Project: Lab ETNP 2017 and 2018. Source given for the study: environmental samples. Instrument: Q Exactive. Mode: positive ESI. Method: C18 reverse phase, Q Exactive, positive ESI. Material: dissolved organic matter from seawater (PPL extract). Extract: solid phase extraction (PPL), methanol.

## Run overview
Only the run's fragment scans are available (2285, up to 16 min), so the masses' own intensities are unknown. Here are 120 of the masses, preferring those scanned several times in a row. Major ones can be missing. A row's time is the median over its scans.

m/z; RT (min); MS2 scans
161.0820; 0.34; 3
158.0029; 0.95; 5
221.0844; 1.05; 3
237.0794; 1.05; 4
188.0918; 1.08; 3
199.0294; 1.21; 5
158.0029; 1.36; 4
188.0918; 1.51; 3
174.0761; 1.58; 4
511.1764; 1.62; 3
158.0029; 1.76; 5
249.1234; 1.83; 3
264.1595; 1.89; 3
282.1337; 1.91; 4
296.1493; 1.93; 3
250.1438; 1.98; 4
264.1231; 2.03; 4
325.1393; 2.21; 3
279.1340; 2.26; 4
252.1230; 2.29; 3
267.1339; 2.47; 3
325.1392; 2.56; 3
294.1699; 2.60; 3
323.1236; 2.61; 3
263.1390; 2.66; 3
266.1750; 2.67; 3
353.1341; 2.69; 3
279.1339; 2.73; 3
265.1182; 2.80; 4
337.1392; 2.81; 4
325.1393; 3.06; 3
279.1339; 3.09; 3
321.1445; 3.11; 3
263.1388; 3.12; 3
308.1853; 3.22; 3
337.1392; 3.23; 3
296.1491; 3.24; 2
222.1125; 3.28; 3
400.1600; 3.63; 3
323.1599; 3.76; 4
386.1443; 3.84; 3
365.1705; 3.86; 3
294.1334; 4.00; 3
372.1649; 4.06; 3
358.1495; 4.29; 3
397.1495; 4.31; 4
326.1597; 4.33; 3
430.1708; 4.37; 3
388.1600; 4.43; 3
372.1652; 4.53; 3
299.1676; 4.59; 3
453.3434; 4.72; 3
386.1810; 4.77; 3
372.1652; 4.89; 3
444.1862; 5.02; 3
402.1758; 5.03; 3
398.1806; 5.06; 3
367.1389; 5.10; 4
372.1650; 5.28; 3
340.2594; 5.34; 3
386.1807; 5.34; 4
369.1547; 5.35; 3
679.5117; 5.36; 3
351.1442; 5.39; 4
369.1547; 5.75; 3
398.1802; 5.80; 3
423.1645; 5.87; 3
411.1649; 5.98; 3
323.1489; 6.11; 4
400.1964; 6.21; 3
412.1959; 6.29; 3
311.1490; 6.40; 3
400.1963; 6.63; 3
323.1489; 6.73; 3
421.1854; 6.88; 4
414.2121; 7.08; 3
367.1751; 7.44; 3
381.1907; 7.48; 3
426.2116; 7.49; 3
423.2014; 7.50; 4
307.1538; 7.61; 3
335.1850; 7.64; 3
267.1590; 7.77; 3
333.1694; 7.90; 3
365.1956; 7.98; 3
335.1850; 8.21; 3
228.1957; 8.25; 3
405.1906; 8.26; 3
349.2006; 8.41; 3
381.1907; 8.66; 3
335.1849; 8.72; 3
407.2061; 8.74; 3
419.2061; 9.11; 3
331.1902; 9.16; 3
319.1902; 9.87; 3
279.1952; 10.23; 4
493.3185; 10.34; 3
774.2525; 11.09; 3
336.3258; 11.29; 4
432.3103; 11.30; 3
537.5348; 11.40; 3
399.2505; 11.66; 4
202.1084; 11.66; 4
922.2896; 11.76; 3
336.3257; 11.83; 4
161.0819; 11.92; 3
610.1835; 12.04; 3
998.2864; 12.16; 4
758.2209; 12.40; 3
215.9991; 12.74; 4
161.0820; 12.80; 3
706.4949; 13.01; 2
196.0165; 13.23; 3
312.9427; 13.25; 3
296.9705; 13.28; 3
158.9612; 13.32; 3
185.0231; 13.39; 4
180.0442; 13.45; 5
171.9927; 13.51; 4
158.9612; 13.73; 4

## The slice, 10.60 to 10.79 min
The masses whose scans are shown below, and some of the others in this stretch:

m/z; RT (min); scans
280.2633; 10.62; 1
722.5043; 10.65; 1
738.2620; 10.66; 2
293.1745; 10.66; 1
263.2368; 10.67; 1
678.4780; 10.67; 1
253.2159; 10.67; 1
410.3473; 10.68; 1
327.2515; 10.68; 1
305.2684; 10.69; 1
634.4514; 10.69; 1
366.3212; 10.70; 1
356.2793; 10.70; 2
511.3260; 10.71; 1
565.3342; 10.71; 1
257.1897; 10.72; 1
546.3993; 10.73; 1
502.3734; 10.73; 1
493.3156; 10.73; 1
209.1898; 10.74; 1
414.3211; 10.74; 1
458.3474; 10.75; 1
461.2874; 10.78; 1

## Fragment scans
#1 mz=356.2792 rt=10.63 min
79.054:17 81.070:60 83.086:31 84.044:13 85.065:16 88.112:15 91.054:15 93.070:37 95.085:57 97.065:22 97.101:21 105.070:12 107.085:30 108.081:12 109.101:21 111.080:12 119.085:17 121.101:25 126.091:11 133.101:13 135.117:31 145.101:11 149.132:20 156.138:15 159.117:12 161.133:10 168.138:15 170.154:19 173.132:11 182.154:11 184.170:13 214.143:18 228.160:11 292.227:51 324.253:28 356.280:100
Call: Composition C20H38NO4+; not identified further.
Peak assignments:
- 79.054: C6H7+
- 81.070: C6H9+
- 83.086: C6H11+
- 84.044: C4H6NO+
- 85.065: C5H9O+
- 88.112: C5H14N+
- 91.054: C7H7+
- 93.070: C7H9+
- 95.085: C7H11+
- 97.065: C6H9O+
- 97.101: C7H13+
- 105.070: C8H9+
- 107.085: C8H11+
- 108.081: C7H10N+
- 109.101: C8H13+
- 111.080: C7H11O+
- 119.085: C9H11+
- 121.101: C9H13+
- 126.091: C7H12NO+
- 133.101: C10H13+
- 135.117: C10H15+
- 145.101: C11H13+
- 149.132: C11H17+
- 156.138: C9H18NO+
- 159.117: C12H15+
- 161.133: C12H17+
- 168.138: C10H18NO+
- 170.154: C10H20NO+
- 173.132: C13H17+
- 182.154: C11H20NO+
- 184.170: C11H22NO+
- 214.143: C11H20NO3+
- 228.160: C12H22NO3+
- 292.227: C18H30NO2+
- 324.253: C19H34NO3+ (loss of CH4O)
- 356.280: C20H38NO4+ precursor

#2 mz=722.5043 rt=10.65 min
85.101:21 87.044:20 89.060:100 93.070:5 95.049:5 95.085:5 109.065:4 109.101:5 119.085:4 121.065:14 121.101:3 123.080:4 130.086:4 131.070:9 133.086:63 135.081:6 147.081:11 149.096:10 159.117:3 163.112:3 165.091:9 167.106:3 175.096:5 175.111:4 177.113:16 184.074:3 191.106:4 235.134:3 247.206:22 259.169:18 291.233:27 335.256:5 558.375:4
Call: Tentatively CCCCCCCCCc1ccc(OCCOCCOCCOCCOCCOCCOCCOCCOCCOCCOCCO)cc1 or a related isomer (C37H68O12, [M+NH4]+). Likely class: Phenol ethers.
Possible structures for C37H68O12 [M+NH4]+ (probability):
- CCCCCCCCCc1ccc(OCCOCCOCCOCCOCCOCCOCCOCCOCCOCCOCCO)cc1, p=37%
- CCCCCCC(C)(C)c1ccc(OCCOCCOCCOCCOCCOCCOCCOCCOCCOCCOCCO)cc1, p=11%
- CCC(C)CCC(CC)c1ccc(OCCOCCOCCOCCOCCOCCOCCOCCOCCOCCOCCO)cc1, p=6%
- not listed, p=46%
Peak assignments:
- 85.101: C6H13+
- 87.044: C4H7O2+
- 89.060: C4H9O2+
- 93.070: C7H9+
- 95.049: C6H7O+
- 95.085: C7H11+
- 109.065: C7H9O+
- 109.101: C8H13+
- 121.065: C8H9O+
- 123.080: C8H11O+
- 131.070: C6H11O3+
- 133.086: C6H13O3+
- 135.081: C9H11O+
- 147.081: C10H11O+
- 149.096: C10H13O+
- 165.091: C10H13O2+
- 175.096: C8H15O4+
- 177.113: C8H17O4+
- 247.206: C17H27O+
- 259.169: C17H23O2+
- 291.233: C19H31O2+

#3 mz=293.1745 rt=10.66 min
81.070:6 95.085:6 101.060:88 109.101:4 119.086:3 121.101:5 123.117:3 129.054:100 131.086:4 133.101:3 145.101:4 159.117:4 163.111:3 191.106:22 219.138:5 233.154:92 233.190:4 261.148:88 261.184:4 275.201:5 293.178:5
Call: Likely formula C17H24O4 ([M+H]+, ion C17H25O4+).
Possible structures for C17H24O4 [M+H]+ (probability):
- COC(=O)CCCC(=O)c1cc(C(C)C)c(OC)cc1C, p=11%
- methyl 5-(4-ethoxy-2,3,6-trimethylphenyl)-5-oxopentanoate, CCOc1cc(C)c(C(=O)CCCC(=O)OC)c(C)c1C, p=6%
- not listed, p=83%
Peak assignments:
- 81.070: C6H9+
- 95.085: C7H11+
- 101.060: C5H9O2+
- 121.101: C9H13+
- 129.054: C6H9O3+
- 159.117: C12H15+
- 191.106: C12H15O2+
- 219.138: C14H19O2+ (loss of C3H6O2)
- 233.154: C15H21O2+ (loss of C2H4O2)
- 261.148: C16H21O3+ (loss of CH4O)
- 293.178: C17H25O4+ precursor

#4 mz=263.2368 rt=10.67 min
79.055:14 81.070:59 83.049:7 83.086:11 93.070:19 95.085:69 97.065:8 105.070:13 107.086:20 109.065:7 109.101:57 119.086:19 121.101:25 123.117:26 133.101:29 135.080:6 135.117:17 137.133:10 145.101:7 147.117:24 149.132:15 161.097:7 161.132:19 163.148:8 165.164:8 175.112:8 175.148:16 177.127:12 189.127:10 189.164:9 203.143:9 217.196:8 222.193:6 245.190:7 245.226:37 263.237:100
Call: Composition C18H31O+; not identified further. Likely class: Fatty Acyls.
Peak assignments:
- 79.055: C6H7+
- 81.070: C6H9+
- 83.049: C5H7O+
- 83.086: C6H11+
- 93.070: C7H9+
- 95.085: C7H11+
- 97.065: C6H9O+
- 105.070: C8H9+
- 107.086: C8H11+
- 109.065: C7H9O+
- 109.101: C8H13+
- 119.086: C9H11+
- 121.101: C9H13+
- 123.117: C9H15+
- 133.101: C10H13+
- 135.080: C9H11O+
- 135.117: C10H15+
- 137.133: C10H17+
- 147.117: C11H15+
- 149.132: C11H17+
- 161.132: C12H17+
- 163.148: C12H19+
- 165.164: C12H21+ (loss of C6H10O)
- 175.148: C13H19+ (loss of C5H12O)
- 177.127: C12H17O+ (loss of C6H14)
- 189.164: C14H21+ (loss of C4H10O)
- 217.196: C16H25+ (loss of C2H6O)
- 245.226: C18H29+ (loss of H2O)
- 263.237: C18H31O+ precursor

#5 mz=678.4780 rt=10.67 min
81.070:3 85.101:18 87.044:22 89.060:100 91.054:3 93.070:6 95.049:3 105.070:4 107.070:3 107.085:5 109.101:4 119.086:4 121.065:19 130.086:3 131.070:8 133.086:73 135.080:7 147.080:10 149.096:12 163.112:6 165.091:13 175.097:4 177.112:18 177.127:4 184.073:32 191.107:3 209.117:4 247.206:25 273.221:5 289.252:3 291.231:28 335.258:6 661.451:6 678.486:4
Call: Small ions: 165.091 C10H13O2+, 163.112 C11H15O+, 149.096 C10H13O+, 135.080 C9H11O+, 133.086 C6H13O3+, 131.070 C6H11O3+, 121.065 C8H9O+, 107.085 C8H11+, 93.070 C7H9+, 89.060 C4H9O2+, 87.044 C4H7O2+, 85.101 C6H13+.

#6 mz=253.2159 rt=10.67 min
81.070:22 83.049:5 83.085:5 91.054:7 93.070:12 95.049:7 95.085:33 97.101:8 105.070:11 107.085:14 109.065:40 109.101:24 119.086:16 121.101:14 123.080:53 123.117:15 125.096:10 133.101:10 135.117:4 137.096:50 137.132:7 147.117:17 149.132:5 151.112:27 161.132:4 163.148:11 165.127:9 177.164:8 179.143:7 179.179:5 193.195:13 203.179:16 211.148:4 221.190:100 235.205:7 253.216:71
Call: Tentatively the lipid FA 15:2 methyl ester (C16H28O2, [M+H]+).
Peak assignments:
- 81.070: C6H9+
- 83.049: C5H7O+
- 83.085: C6H11+
- 91.054: C7H7+
- 93.070: C7H9+
- 95.049: C6H7O+
- 95.085: C7H11+
- 97.101: C7H13+
- 105.070: C8H9+
- 107.085: C8H11+
- 109.065: C7H9O+
- 109.101: C8H13+
- 119.086: C9H11+
- 121.101: C9H13+
- 123.080: C8H11O+
- 123.117: C9H15+
- 125.096: C8H13O+
- 133.101: C10H13+
- 135.117: C10H15+
- 137.096: C9H13O+
- 137.132: C10H17+
- 149.132: C11H17+
- 151.112: C10H15O+
- 163.148: C12H19+ (loss of C4H10O2)
- 165.127: C11H17O+ (loss of C5H12O)
- 177.164: C13H21+ (loss of C3H8O2)
- 179.143: C12H19O+ (loss of C4H10O)
- 179.179: C13H23+ (loss of C3H6O2)
- 193.195: C14H25+ (loss of C2H4O2)
- 203.179: C15H23+
- 221.190: C15H25O+ (loss of CH4O)
- 235.205: C16H27O+ (loss of H2O)
- 253.216: C16H29O2+ precursor

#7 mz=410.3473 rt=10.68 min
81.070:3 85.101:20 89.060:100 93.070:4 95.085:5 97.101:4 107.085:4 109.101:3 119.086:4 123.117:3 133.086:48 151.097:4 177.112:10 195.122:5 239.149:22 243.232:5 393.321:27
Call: Tentatively 2-[2-[2-[2-(2-undecoxyethoxy)ethoxy]ethoxy]ethoxy]ethanol, CCCCCCCCCCCOCCOCCOCCOCCOCCO or a related isomer (C21H44O6, [M+NH4]+). Likely class: Organooxygen compounds.
Peak assignments:
- 85.101: C6H13+
- 95.085: C7H11+
- 151.097: C6H15O4+
- 195.122: C8H19O5+
- 239.149: C10H23O6+
- 393.321: C21H45O6+ (loss of NH3)

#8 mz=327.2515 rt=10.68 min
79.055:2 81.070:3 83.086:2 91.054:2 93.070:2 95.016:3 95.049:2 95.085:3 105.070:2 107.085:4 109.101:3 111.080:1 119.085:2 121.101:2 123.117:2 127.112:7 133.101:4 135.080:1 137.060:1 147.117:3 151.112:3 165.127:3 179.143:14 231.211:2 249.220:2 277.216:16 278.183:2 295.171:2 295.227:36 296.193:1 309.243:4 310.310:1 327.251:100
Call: Neutral losses: CH4O to 295.227. Small ions: 165.127 C11H17O+, 151.112 C10H15O+, 127.112 C8H15O+, 123.117 C9H15+, 121.101 C9H13+, 119.085 C9H11+, 109.101 C8H13+, 107.085 C8H11+, 105.070 C8H9+, 95.085 C7H11+, 93.070 C7H9+, 83.086 C6H11+, 81.070 C6H9+. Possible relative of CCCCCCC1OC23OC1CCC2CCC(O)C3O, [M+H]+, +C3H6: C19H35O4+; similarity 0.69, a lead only.

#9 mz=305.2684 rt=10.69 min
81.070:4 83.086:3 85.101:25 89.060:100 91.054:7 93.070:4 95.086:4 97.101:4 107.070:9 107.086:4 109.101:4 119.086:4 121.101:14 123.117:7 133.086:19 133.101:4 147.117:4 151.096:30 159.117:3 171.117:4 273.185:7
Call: Tentatively 2-[2-(2-undecoxyethoxy)ethoxy]ethanol, CCCCCCCCCCCOCCOCCOCCO or a related isomer (C17H36O4, [M+H]+). Likely class: Organooxygen compounds.
Peak assignments:
- 81.070: C6H9+
- 85.101: C6H13+
- 91.054: C7H7+
- 107.070: C4H11O3+
- 109.101: C8H13+
- 119.086: C9H11+
- 121.101: C9H13+
- 123.117: C9H15+
- 151.096: C6H15O4+

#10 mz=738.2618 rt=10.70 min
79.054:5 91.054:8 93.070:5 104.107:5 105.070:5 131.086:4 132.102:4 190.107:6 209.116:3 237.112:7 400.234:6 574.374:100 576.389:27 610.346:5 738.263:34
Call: Small ions: 93.070 C7H9+, 91.054 C7H7+.

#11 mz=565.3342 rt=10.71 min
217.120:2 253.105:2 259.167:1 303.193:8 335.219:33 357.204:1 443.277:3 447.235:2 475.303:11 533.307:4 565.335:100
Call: Likely formula C29H50O9 ([M+Na]+, ion C29H50NaO9+).
Peak assignments:
- 217.120: C12H18NaO2+
- 253.105: C11H18NaO5+
- 259.167: C15H24NaO2+
- 303.193: C17H28NaO3+
- 335.219: C18H32NaO4+
- 443.277: C25H40NaO5+
- 447.235: C23H36NaO7+
- 475.303: C26H44NaO6+ (loss of C3H6O3)
- 533.307: C28H46NaO8+ (loss of CH4O)
- 565.335: C29H50NaO9+ precursor

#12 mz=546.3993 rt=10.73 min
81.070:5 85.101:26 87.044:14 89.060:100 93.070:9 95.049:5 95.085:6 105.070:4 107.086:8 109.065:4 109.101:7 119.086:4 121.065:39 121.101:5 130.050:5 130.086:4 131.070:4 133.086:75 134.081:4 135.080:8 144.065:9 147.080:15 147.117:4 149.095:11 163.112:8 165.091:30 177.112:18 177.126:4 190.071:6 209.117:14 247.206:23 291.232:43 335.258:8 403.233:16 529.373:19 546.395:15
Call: Tentatively CCCCCCCCCc1ccc(OCCOCCOCCOCCOCCOCCOCCO)cc1 or a related isomer (C29H52O8, [M+NH4]+). Likely class: Benzene and substituted derivatives.
Possible structures for C29H52O8 [M+NH4]+ (probability):
- CCCCCCCCCc1ccc(OCCOCCOCCOCCOCCOCCOCCO)cc1, p=22%
- CCCCCCC(C)(C)c1ccc(OCCOCCOCCOCCOCCOCCOCCO)cc1, p=18%
- not listed, p=60%
Peak assignments:
- 81.070: C6H9+
- 85.101: C6H13+
- 87.044: C4H7O2+
- 93.070: C7H9+
- 95.049: C6H7O+
- 95.085: C7H11+
- 107.086: C8H11+
- 109.065: C7H9O+
- 109.101: C8H13+
- 119.086: C9H11+
- 121.065: C8H9O+
- 121.101: C9H13+
- 135.080: C9H11O+
- 147.080: C10H11O+
- 149.095: C10H13O+
- 163.112: C11H15O+
- 165.091: C10H13O2+
- 190.071: C7H12NO5+
- 209.117: C12H17O3+
- 247.206: C17H27O+
- 291.232: C19H31O2+
- 403.233: C20H35O8+
- 529.373: C29H53O8+ (loss of NH3)
- 546.395: C29H56NO8+ precursor

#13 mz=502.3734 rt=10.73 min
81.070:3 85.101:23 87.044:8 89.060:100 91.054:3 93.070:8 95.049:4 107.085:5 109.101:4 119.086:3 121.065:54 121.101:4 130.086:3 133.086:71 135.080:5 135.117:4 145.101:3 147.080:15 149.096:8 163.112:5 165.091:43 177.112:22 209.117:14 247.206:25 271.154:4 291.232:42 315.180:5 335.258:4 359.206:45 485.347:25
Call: Likely formula C27H48O7 ([M+NH4]+, ion C27H52NO7+).
Possible structures for C27H48O7 [M+NH4]+ (probability):
- CCCCCCC(C)(C)c1ccc(OCCOCCOCCOCCOCCOCCO)cc1, p=21%
- CCCCCCCCCc1ccc(OCCOCCOCCOCCOCCOCCO)cc1, p=14%
- not listed, p=65%
Peak assignments:
- 85.101: C6H13+
- 87.044: C4H7O2+
- 93.070: C7H9+
- 107.085: C8H11+
- 109.101: C8H13+
- 121.065: C8H9O+
- 135.080: C9H11O+
- 147.080: C10H11O+
- 149.096: C10H13O+
- 163.112: C11H15O+
- 165.091: C10H13O2+
- 209.117: C12H17O3+
- 247.206: C17H27O+
- 271.154: C14H23O5+
- 315.180: C16H27O6+
- 359.206: C18H31O7+
- 485.347: C27H49O7+ (loss of NH3)

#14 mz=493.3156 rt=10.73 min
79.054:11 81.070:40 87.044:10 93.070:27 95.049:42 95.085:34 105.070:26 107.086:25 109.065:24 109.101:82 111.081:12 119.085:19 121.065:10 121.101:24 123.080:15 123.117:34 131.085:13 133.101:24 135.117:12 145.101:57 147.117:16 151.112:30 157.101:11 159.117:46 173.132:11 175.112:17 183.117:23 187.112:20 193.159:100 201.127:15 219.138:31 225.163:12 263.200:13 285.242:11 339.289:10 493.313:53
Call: Composition C28H45O7+; not identified further.
Peak assignments:
- 79.054: C6H7+
- 81.070: C6H9+
- 87.044: C4H7O2+
- 93.070: C7H9+
- 95.049: C6H7O+
- 95.085: C7H11+
- 105.070: C8H9+
- 107.086: C8H11+
- 109.065: C7H9O+
- 109.101: C8H13+
- 111.081: C7H11O+
- 119.085: C9H11+
- 121.065: C8H9O+
- 121.101: C9H13+
- 123.080: C8H11O+
- 123.117: C9H15+
- 131.085: C10H11+
- 133.101: C10H13+
- 135.117: C10H15+
- 145.101: C11H13+
- 147.117: C11H15+
- 151.112: C10H15O+
- 157.101: C12H13+
- 159.117: C12H15+
- 173.132: C13H17+
- 175.112: C12H15O+
- 183.117: C14H15+
- 187.112: C13H15O+
- 193.159: C13H21O+
- 201.127: C14H17O+
- 219.138: C14H19O2+
- 225.163: C17H21+
- 263.200: C17H27O2+
- 285.242: C17H33O3+
- 339.289: C21H39O3+
- 493.313: C28H45O7+ precursor

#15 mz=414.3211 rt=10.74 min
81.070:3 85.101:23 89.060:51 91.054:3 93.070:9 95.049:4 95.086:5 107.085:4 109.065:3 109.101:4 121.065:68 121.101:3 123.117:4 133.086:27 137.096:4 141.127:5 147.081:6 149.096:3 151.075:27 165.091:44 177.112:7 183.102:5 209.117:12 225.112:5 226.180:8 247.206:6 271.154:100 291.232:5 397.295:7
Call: Likely formula C23H40O5 ([M+NH4]+, ion C23H44NO5+).
Peak assignments:
- 85.101: C6H13+
- 93.070: C7H9+
- 95.049: C6H7O+
- 95.086: C7H11+
- 121.065: C8H9O+
- 123.117: C9H15+
- 137.096: C9H13O+
- 141.127: C9H17O+
- 147.081: C10H11O+
- 151.075: C9H11O2+
- 165.091: C10H13O2+
- 183.102: C10H15O3+
- 209.117: C12H17O3+
- 225.112: C12H17O4+
- 226.180: C13H24NO2+
- 271.154: C14H23O5+
- 397.295: C23H41O5+ (loss of NH3)

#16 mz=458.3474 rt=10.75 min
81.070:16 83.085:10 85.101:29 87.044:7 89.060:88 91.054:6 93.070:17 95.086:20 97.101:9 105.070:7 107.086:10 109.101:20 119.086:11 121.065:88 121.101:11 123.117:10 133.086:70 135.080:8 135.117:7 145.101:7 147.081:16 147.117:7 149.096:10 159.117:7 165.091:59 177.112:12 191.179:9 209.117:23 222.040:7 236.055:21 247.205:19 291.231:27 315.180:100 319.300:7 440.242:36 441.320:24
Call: Composition C25H48NO6+; not identified further. Likely class: Benzene and substituted derivatives.
Peak assignments:
- 81.070: C6H9+
- 83.085: C6H11+
- 85.101: C6H13+
- 87.044: C4H7O2+
- 91.054: C7H7+
- 93.070: C7H9+
- 95.086: C7H11+
- 97.101: C7H13+
- 105.070: C8H9+
- 107.086: C8H11+
- 109.101: C8H13+
- 119.086: C9H11+
- 121.065: C8H9O+
- 121.101: C9H13+
- 123.117: C9H15+
- 135.080: C9H11O+
- 135.117: C10H15+
- 145.101: C11H13+
- 147.081: C10H11O+
- 147.117: C11H15+
- 149.096: C10H13O+
- 159.117: C12H15+
- 165.091: C10H13O2+
- 191.179: C14H23+
- 209.117: C12H17O3+
- 247.205: C17H27O+
- 315.180: C16H27O6+
- 319.300: C22H39O+
- 441.320: C25H45O6+ (loss of NH3)

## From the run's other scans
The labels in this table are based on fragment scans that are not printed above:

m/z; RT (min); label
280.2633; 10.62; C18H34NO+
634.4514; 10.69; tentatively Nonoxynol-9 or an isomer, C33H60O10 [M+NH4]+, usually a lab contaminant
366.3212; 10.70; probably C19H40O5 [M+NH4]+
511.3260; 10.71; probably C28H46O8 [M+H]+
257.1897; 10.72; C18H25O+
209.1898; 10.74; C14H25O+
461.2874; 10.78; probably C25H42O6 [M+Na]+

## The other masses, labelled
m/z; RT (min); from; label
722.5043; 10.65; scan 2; tentatively CCCCCCCCCc1ccc(OCCOCCOCCOCCOCCOCCOCCOCCOCCOCCOCCO)cc1 or an isomer, C37H68O12 [M+NH4]+, usually a lab contaminant
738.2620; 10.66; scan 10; no label
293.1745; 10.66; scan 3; probably C17H24O4 [M+H]+
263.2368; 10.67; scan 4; C18H31O+
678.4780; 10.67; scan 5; no label
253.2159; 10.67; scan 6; tentatively FA 15:2 methyl ester, C16H28O2 [M+H]+
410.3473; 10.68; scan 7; tentatively 2-[2-[2-[2-(2-undecoxyethoxy)ethoxy]ethoxy]ethoxy]ethanol or an isomer, C21H44O6 [M+NH4]+, usually a lab contaminant
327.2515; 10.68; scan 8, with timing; probably [M+Na]+ of the molecule that gives 305.2684 (tentatively 2-[2-(2-undecoxyethoxy)ethoxy]ethanol or an isomer), usually a lab contaminant
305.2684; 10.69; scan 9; tentatively 2-[2-(2-undecoxyethoxy)ethoxy]ethanol or an isomer, C17H36O4 [M+H]+, usually a lab contaminant
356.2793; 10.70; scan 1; C20H38NO4+
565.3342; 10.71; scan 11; probably C29H50O9 [M+Na]+
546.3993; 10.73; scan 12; tentatively CCCCCCCCCc1ccc(OCCOCCOCCOCCOCCOCCOCCO)cc1 or an isomer, C29H52O8 [M+NH4]+, usually a lab contaminant
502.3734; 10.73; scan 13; probably C27H48O7 [M+NH4]+
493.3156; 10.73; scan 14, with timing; probably [M+H-H2O]+ of the molecule that gives 511.3260 (C28H46O8)
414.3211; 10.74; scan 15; probably C23H40O5 [M+NH4]+
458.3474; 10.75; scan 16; C25H48NO6+

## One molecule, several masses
- At 10.69 min, 2 masses probably come from one molecule, tentatively 2-[2-(2-undecoxyethoxy)ethoxy]ethanol or an isomer (C17H36O4), usually a lab contaminant: 305.2684 [M+H]+ and 327.2515 [M+Na]+.
- At 10.71 min, 2 masses probably come from one molecule, C28H46O8: 511.3260 [M+H]+ and 493.3156 [M+H-H2O]+.